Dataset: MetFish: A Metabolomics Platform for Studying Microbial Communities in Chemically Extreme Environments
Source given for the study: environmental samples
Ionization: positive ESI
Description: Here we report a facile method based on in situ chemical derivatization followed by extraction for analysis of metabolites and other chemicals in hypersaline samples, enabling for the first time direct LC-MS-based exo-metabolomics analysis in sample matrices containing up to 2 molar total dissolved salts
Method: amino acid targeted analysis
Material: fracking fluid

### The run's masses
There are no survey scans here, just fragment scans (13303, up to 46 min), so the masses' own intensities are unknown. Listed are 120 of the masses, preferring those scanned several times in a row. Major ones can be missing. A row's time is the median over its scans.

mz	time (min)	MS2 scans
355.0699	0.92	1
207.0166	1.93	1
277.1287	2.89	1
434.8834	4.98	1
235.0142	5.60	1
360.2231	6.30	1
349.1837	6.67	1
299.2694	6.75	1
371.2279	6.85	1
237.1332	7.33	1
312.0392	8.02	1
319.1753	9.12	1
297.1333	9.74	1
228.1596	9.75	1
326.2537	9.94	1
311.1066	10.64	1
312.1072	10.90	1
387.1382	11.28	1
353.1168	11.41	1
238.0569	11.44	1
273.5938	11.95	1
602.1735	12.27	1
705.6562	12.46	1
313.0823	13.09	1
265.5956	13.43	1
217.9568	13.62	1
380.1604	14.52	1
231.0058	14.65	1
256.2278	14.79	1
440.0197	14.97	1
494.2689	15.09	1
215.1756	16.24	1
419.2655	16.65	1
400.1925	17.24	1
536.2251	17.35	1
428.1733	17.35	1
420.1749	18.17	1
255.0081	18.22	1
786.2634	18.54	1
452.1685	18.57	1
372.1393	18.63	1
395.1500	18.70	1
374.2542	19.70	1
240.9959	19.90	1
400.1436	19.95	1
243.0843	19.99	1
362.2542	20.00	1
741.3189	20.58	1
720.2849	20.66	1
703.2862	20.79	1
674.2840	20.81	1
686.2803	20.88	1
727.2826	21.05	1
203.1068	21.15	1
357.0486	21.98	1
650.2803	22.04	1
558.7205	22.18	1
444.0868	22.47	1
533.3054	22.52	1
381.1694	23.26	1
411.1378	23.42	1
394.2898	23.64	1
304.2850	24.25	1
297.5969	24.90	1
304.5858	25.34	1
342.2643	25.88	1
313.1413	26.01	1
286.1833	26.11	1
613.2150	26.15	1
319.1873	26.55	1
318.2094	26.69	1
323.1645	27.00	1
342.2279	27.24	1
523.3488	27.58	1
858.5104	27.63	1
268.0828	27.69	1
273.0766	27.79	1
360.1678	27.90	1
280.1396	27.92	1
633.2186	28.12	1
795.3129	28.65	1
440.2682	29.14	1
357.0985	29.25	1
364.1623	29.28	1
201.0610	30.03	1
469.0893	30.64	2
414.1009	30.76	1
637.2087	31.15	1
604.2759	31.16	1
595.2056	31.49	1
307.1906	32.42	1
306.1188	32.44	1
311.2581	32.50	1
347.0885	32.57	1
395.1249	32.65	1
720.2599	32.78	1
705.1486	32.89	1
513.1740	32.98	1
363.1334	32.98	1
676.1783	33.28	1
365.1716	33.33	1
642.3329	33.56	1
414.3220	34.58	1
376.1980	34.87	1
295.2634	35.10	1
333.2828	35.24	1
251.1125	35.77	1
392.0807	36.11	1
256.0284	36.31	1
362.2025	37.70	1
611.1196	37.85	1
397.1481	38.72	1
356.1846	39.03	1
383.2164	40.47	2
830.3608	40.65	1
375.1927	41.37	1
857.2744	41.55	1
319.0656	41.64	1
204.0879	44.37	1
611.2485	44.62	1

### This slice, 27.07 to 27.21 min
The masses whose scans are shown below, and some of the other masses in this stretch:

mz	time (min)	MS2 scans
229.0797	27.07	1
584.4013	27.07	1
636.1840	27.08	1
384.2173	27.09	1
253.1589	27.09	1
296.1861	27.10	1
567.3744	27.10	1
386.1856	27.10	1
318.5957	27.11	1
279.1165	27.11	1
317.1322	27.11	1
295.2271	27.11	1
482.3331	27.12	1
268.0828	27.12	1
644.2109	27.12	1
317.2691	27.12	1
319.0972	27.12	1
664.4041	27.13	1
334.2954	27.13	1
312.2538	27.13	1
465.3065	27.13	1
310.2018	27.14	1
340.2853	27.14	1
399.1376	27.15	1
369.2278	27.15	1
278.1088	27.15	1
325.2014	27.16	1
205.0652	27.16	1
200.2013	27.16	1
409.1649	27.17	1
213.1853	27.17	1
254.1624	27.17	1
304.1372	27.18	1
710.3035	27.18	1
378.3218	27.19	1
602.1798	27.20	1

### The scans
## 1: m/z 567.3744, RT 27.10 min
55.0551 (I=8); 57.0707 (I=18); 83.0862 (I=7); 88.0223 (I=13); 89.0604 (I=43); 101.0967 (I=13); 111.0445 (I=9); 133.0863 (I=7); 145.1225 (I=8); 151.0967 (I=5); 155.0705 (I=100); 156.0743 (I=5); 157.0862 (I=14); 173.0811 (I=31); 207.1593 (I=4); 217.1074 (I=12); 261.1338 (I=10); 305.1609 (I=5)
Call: Ion formula probably C28H55O11+.
Structure candidates for C28H54O11 [M+H]+, most likely first: CCCCOCCOCCOCCOC(=O)CCCOCCCC(=O)OCCOCCOCCOCCCC (0.15); not listed (0.85)
Peak formulas, by exact mass: m/z 305.1609 C14H25O7+; m/z 261.1338 C12H21O6+; m/z 217.1074 C10H17O5+; m/z 207.1593 C10H23O4+; m/z 173.0811 C8H13O4+; m/z 157.0862 C8H13O3+; m/z 155.0705 C8H11O3+; m/z 151.0967 C6H15O4+; m/z 145.1225 C8H17O2+; m/z 133.0863 C6H13O3+; m/z 111.0445 C6H7O2+; m/z 101.0967 C6H13O+; m/z 89.0604 C4H9O2+; m/z 83.0862 C6H11+; m/z 57.0707 C4H9+; m/z 55.0551 C4H7+

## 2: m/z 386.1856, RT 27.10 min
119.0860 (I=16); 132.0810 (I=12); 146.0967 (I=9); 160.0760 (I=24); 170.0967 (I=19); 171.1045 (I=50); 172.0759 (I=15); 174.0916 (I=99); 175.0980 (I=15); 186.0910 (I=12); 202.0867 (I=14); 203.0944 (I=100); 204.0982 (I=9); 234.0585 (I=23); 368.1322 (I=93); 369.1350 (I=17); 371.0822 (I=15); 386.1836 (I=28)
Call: By mass alone: 146.0967 C10H12N+, 132.0810 C9H10N+, 119.0860 C9H11+.

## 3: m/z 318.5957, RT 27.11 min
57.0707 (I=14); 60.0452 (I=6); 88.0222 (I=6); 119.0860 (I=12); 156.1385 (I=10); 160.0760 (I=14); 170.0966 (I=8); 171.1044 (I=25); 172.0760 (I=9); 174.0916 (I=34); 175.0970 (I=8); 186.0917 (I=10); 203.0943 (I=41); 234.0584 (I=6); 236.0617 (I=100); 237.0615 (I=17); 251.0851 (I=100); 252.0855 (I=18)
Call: By mass alone: 60.0452 C2H6NO+, 57.0707 C4H9+.

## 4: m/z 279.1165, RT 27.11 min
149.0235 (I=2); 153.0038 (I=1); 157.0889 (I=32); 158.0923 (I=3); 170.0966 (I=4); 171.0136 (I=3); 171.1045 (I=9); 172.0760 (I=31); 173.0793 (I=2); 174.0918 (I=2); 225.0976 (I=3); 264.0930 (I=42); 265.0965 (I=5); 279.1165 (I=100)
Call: [M+H]+ of C14H18N2O2S; a weak lead is 5-(dimethylamino)-N,N-dimethylnaphthalene-1-sulfonamide, CN(C)c1cccc2c(S(=O)(=O)N(C)C)cccc12 or something close to it. Likely class: Naphthalenes.
Structure candidates for C14H18N2O2S [M+H]+, most likely first: 5-(dimethylamino)-N,N-dimethylnaphthalene-1-sulfonamide, CN(C)c1cccc2c(S(=O)(=O)N(C)C)cccc12 (0.18); 5-(dimethylamino)-N-ethylnaphthalene-1-sulfonamide, CCNS(=O)(=O)c1cccc2c(N(C)C)cccc12 (0.18); not listed (0.64)
Peak formulas, by exact mass: m/z 279.1165 C14H19N2O2S+ precursor; m/z 264.0930 C13H16N2O2S+•; m/z 172.0760 C11H10NO+ loss of C3H9NOS; m/z 157.0889 C11H11N+•

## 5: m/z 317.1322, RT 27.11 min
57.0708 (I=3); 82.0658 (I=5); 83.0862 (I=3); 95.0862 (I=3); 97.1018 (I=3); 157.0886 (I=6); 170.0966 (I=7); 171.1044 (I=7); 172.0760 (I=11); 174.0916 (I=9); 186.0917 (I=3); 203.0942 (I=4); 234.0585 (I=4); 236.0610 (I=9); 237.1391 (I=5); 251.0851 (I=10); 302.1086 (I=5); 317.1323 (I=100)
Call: Ion formula probably C17H21N2O2S+. This ion alone may not settle the call.
Peak formulas, by exact mass: m/z 317.1323 C17H21N2O2S+ precursor; m/z 237.1391 C16H17N2+ loss of CH4O2S; m/z 203.0942 C12H13NO2+•; m/z 186.0917 C12H12NO+ loss of C5H9NOS; m/z 172.0760 C11H10NO+ loss of C6H11NOS; m/z 157.0886 C11H11N+•; m/z 97.1018 C7H13+; m/z 95.0862 C7H11+; m/z 83.0862 C6H11+; m/z 82.0658 C5H8N+; m/z 57.0708 C4H9+

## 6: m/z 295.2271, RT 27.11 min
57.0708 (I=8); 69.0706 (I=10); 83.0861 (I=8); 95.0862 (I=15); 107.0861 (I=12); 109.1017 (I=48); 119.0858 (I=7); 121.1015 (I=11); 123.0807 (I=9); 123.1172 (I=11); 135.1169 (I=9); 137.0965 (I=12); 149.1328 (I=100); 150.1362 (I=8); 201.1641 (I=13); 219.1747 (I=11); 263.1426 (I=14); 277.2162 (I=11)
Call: The ion is C18H31O3+.
Peak formulas, by exact mass: m/z 219.1747 C15H23O+ loss of C3H8O2; m/z 201.1641 C15H21+; m/z 149.1328 C11H17+ loss of C7H14O3; m/z 137.0965 C9H13O+ loss of C9H18O2; m/z 135.1169 C10H15+ loss of C8H16O3; m/z 123.1172 C9H15+ loss of C9H16O3; m/z 123.0807 C8H11O+ loss of C10H20O2; m/z 121.1015 C9H13+ loss of C9H18O3; m/z 119.0858 C9H11+ loss of C9H20O3; m/z 109.1017 C8H13+ loss of C10H18O3; m/z 107.0861 C8H11+ loss of C10H20O3; m/z 95.0862 C7H11+; m/z 83.0861 C6H11+; m/z 69.0706 C5H9+; m/z 57.0708 C4H9+

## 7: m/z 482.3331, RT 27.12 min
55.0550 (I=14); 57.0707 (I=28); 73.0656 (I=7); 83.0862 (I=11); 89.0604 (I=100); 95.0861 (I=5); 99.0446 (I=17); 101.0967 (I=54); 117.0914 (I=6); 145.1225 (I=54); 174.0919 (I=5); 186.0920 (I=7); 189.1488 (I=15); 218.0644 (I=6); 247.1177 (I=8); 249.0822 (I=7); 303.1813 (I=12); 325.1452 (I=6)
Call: C23H48NO9+; most likely C23H44O9 as [M+NH4]+. No structure assigned.
Peak formulas, by exact mass: m/z 189.1488 C10H21O3+; m/z 186.0920 C12H12NO+; m/z 145.1225 C8H17O2+; m/z 117.0914 C6H13O2+; m/z 101.0967 C6H13O+; m/z 99.0446 C5H7O2+; m/z 95.0861 C7H11+; m/z 89.0604 C4H9O2+; m/z 83.0862 C6H11+; m/z 73.0656 C4H9O+; m/z 57.0707 C4H9+; m/z 55.0550 C4H7+

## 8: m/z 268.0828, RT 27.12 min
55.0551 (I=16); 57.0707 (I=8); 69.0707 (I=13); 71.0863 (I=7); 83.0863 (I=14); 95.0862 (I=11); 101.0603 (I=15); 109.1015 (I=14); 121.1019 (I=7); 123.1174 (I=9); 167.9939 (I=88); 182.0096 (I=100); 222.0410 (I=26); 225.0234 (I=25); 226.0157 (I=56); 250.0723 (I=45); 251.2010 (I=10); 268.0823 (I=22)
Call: Losses from the precursor: H2O to 250.0723, C2H6O to 222.0410. By mass alone: 109.1015 C8H13+, 101.0603 C5H9O2+, 95.0862 C7H11+, 83.0863 C6H11+, 71.0863 C5H11+, 69.0707 C5H9+, 57.0707 C4H9+, 55.0551 C4H7+.

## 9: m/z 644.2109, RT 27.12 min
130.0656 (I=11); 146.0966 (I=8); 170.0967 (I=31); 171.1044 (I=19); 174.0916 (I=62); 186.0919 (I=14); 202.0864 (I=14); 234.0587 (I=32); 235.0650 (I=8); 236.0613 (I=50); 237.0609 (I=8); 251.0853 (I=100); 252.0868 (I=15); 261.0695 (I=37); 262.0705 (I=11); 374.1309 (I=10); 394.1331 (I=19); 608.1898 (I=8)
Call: By mass alone: 146.0966 C10H12N+, 130.0656 C9H8N+.

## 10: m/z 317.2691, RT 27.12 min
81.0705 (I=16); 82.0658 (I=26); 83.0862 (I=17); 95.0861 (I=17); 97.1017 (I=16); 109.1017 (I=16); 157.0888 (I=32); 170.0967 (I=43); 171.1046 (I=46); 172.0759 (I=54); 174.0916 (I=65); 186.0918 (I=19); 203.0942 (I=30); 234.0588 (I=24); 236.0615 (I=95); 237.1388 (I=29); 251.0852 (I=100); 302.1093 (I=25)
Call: Ion formula probably C18H37O4+. This ion alone may not settle the call.

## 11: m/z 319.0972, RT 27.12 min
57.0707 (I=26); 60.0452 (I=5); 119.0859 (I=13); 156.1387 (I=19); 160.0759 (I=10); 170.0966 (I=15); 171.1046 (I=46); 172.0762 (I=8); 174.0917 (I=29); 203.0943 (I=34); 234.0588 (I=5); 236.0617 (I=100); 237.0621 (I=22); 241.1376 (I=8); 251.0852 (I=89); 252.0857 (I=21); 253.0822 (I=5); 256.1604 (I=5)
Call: By mass alone: 119.0859 C9H11+, 57.0707 C4H9+.

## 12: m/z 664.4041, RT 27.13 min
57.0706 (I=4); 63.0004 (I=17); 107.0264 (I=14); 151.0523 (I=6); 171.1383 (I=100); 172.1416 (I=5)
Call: Candidate ion formulas, none certain: C29H63NO13P+ 0.31.

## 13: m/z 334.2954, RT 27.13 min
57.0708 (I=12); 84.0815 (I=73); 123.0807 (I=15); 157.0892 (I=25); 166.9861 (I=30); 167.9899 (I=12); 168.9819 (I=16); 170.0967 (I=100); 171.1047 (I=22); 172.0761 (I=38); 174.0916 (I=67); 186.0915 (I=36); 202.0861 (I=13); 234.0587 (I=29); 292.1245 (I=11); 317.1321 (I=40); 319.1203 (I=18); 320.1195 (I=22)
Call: Ion formula probably C18H40NO4+.

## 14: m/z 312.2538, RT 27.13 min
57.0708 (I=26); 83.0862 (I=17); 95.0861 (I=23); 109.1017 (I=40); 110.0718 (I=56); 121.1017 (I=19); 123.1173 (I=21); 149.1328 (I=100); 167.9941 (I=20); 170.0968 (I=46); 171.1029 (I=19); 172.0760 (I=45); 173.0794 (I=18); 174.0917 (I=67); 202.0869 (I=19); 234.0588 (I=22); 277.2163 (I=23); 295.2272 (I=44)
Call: The ion is C18H34NO3+.
Peak formulas, by exact mass: m/z 295.2272 C18H31O3+ loss of NH3; m/z 149.1328 C11H17+ loss of C7H17NO3; m/z 123.1173 C9H15+ loss of C9H19NO3; m/z 121.1017 C9H13+ loss of C9H21NO3; m/z 109.1017 C8H13+; m/z 95.0861 C7H11+; m/z 83.0862 C6H11+; m/z 57.0708 C4H9+

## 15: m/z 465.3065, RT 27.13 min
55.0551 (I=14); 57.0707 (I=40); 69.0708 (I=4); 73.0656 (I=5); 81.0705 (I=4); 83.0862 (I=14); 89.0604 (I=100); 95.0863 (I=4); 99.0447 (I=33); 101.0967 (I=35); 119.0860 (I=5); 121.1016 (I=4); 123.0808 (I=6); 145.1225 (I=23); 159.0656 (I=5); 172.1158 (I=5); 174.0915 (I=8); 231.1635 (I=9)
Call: Elutes with scan 7, and the two masses fit one molecule, C23H44O9, as [M+NH4]+ there and [M+H]+ here. The ion is then C23H45O9+.
Peak formulas, by exact mass: m/z 159.0656 C7H11O4+; m/z 145.1225 C8H17O2+; m/z 123.0808 C8H11O+; m/z 121.1016 C9H13+; m/z 119.0860 C9H11+; m/z 101.0967 C6H13O+; m/z 99.0447 C5H7O2+; m/z 95.0863 C7H11+; m/z 89.0604 C4H9O2+; m/z 83.0862 C6H11+; m/z 81.0705 C6H9+; m/z 73.0656 C4H9O+; m/z 69.0708 C5H9+; m/z 57.0707 C4H9+; m/z 55.0551 C4H7+

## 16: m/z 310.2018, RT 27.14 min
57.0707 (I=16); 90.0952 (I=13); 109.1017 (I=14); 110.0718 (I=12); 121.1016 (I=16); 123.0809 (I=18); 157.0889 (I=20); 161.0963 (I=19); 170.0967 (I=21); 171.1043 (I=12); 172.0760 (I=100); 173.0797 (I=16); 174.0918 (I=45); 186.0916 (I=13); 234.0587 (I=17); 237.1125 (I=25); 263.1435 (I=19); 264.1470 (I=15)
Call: Ion formula probably C17H28NO4+.

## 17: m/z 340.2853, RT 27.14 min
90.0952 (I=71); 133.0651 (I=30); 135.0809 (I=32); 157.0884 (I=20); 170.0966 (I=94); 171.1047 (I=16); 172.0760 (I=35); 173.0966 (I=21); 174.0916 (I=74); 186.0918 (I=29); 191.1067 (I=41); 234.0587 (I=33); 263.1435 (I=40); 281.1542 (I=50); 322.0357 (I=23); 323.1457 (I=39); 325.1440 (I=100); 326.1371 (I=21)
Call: Ion formula probably C20H38NO3+.

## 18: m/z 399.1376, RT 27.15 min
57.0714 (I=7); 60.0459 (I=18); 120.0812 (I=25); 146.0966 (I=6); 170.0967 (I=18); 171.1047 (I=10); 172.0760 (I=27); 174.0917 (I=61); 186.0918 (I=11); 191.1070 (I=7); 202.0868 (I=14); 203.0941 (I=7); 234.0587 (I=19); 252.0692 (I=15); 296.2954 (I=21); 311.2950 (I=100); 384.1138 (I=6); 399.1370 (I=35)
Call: The ion is C21H23N2O4S+.
Peak formulas, by exact mass: m/z 399.1370 C21H23N2O4S+ precursor; m/z 234.0587 C12H12NO2S+ loss of C9H11NO2; m/z 202.0868 C12H12NO2+ loss of C9H11NO2S; m/z 191.1070 C12H15O2+; m/z 186.0918 C12H12NO+; m/z 172.0760 C11H10NO+; m/z 146.0966 C10H12N+; m/z 120.0812 C8H10N+

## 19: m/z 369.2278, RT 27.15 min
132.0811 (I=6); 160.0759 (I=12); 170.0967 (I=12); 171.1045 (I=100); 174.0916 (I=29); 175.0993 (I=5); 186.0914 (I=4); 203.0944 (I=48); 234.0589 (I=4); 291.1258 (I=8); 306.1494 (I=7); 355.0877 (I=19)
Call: By mass alone: 132.0811 C9H10N+.

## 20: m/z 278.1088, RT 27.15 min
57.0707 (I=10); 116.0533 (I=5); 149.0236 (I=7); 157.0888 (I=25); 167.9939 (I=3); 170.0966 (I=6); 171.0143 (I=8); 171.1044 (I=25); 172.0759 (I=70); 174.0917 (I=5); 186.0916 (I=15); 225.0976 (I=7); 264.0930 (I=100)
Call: By mass alone: 57.0707 C4H9+.

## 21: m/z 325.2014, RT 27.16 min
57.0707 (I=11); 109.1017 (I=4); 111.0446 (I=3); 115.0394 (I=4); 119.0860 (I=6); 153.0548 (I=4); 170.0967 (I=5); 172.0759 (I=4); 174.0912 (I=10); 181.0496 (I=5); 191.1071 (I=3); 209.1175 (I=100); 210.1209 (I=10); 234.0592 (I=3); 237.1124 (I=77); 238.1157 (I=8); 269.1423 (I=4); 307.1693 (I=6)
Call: C18H29O5+; most likely C18H28O5 as [M+H]+. No structure assigned.
Peak formulas, by exact mass: m/z 237.1124 C13H17O4+ loss of C5H12O; m/z 209.1175 C12H17O3+ loss of C6H12O2; m/z 181.0496 C9H9O4+ loss of C9H20O; m/z 153.0548 C8H9O3+ loss of C10H20O2; m/z 119.0860 C9H11+; m/z 57.0707 C4H9+

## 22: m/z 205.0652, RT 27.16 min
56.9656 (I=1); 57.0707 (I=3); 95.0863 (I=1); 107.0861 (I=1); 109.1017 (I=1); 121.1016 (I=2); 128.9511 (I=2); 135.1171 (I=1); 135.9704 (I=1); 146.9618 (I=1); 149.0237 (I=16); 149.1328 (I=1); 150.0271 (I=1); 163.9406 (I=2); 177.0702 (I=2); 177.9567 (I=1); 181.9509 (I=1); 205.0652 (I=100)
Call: Losses from the precursor: CO to 177.0702. By mass alone: 95.0863 C7H11+, 57.0707 C4H9+.

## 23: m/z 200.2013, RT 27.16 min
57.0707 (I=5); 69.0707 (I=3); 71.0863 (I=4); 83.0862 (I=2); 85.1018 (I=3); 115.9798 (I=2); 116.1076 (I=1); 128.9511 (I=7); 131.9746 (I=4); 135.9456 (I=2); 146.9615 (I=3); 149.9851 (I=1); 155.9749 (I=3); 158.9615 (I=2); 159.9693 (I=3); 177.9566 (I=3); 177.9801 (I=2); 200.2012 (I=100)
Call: Ion formula probably C12H26NO+.

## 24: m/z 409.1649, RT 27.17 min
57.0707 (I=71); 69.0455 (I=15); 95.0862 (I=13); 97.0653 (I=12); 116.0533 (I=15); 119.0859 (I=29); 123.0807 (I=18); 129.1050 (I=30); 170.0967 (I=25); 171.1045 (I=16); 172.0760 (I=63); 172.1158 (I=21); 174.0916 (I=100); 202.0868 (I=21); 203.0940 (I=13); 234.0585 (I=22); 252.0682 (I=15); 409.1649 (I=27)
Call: By mass alone: 119.0859 C9H11+, 97.0653 C6H9O+, 95.0862 C7H11+, 69.0455 C3H5N2+, 57.0707 C4H9+. Candidate ion formulas, none certain: C16H29N2O8S+ 0.16.

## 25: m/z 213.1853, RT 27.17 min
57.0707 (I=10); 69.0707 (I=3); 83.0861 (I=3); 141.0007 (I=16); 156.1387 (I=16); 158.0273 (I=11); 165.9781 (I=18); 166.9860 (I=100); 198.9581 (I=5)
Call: Ion formula probably C13H25O2+. The call may need more than this one scan. Much of the strong signal is not assigned to this ion.

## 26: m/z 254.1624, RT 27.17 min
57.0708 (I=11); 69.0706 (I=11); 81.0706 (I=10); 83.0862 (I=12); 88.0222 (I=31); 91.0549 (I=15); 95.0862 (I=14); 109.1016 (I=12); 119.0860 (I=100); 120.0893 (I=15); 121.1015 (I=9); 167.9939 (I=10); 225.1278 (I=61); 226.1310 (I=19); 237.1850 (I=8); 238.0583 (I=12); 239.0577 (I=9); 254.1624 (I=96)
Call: Ion formula probably C18H21O+. What was isolated is the M+1 isotope of that ion.

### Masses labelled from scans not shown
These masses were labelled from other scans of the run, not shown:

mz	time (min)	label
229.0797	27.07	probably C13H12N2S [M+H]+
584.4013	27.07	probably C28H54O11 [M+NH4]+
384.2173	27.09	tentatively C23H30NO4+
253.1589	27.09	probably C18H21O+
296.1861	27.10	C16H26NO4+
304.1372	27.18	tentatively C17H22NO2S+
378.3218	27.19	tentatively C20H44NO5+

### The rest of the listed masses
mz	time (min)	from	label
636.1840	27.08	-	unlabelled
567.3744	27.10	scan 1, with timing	probably [M+H]+ of the molecule that gives 584.4013 (C28H54O11)
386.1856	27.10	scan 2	unlabelled
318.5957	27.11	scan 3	unlabelled
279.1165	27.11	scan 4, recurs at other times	tentatively 5-(dimethylamino)-N,N-dimethylnaphthalene-1-sulfonamide or an isomer, C14H18N2O2S [M+H]+ (perhaps background, or a peak's tail)
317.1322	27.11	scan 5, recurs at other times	tentatively C17H21N2O2S+ (perhaps background, or a peak's tail)
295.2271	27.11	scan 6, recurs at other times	C18H31O3+ (perhaps background, or a peak's tail)
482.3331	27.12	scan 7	probably C23H44O9 [M+NH4]+
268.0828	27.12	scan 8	unlabelled
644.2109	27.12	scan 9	unlabelled
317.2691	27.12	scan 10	tentatively C18H37O4+
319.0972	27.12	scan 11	unlabelled
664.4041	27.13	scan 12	unlabelled
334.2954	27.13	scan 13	tentatively C18H40NO4+
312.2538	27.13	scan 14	C18H34NO3+
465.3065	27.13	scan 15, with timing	probably [M+H]+ of the molecule that gives 482.3331 (C23H44O9)
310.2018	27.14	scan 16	tentatively C17H28NO4+
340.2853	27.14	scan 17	tentatively C20H38NO3+
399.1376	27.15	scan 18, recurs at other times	C21H23N2O4S+ (perhaps background, or a peak's tail)
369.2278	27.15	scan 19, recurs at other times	unlabelled (perhaps background, or a peak's tail)
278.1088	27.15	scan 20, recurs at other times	unlabelled (perhaps background, or a peak's tail)
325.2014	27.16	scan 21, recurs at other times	probably C18H28O5 [M+H]+ (perhaps background, or a peak's tail)
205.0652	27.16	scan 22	unlabelled
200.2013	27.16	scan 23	tentatively C12H26NO+
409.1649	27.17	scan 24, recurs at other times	unlabelled (perhaps background, or a peak's tail)
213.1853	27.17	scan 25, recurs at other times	tentatively C13H25O2+ (the spectrum may be mixed) (perhaps background, or a peak's tail)
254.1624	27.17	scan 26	perhaps an isotope peak of C18H21O+
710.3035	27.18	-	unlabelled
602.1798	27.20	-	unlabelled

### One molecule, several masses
- At 27.07 min, 2 masses probably come from one molecule, C28H54O11: 584.4013 [M+NH4]+ and 567.3744 [M+H]+.
- At 27.12 min, 2 masses probably come from one molecule, C23H44O9: 482.3331 [M+NH4]+ and 465.3065 [M+H]+.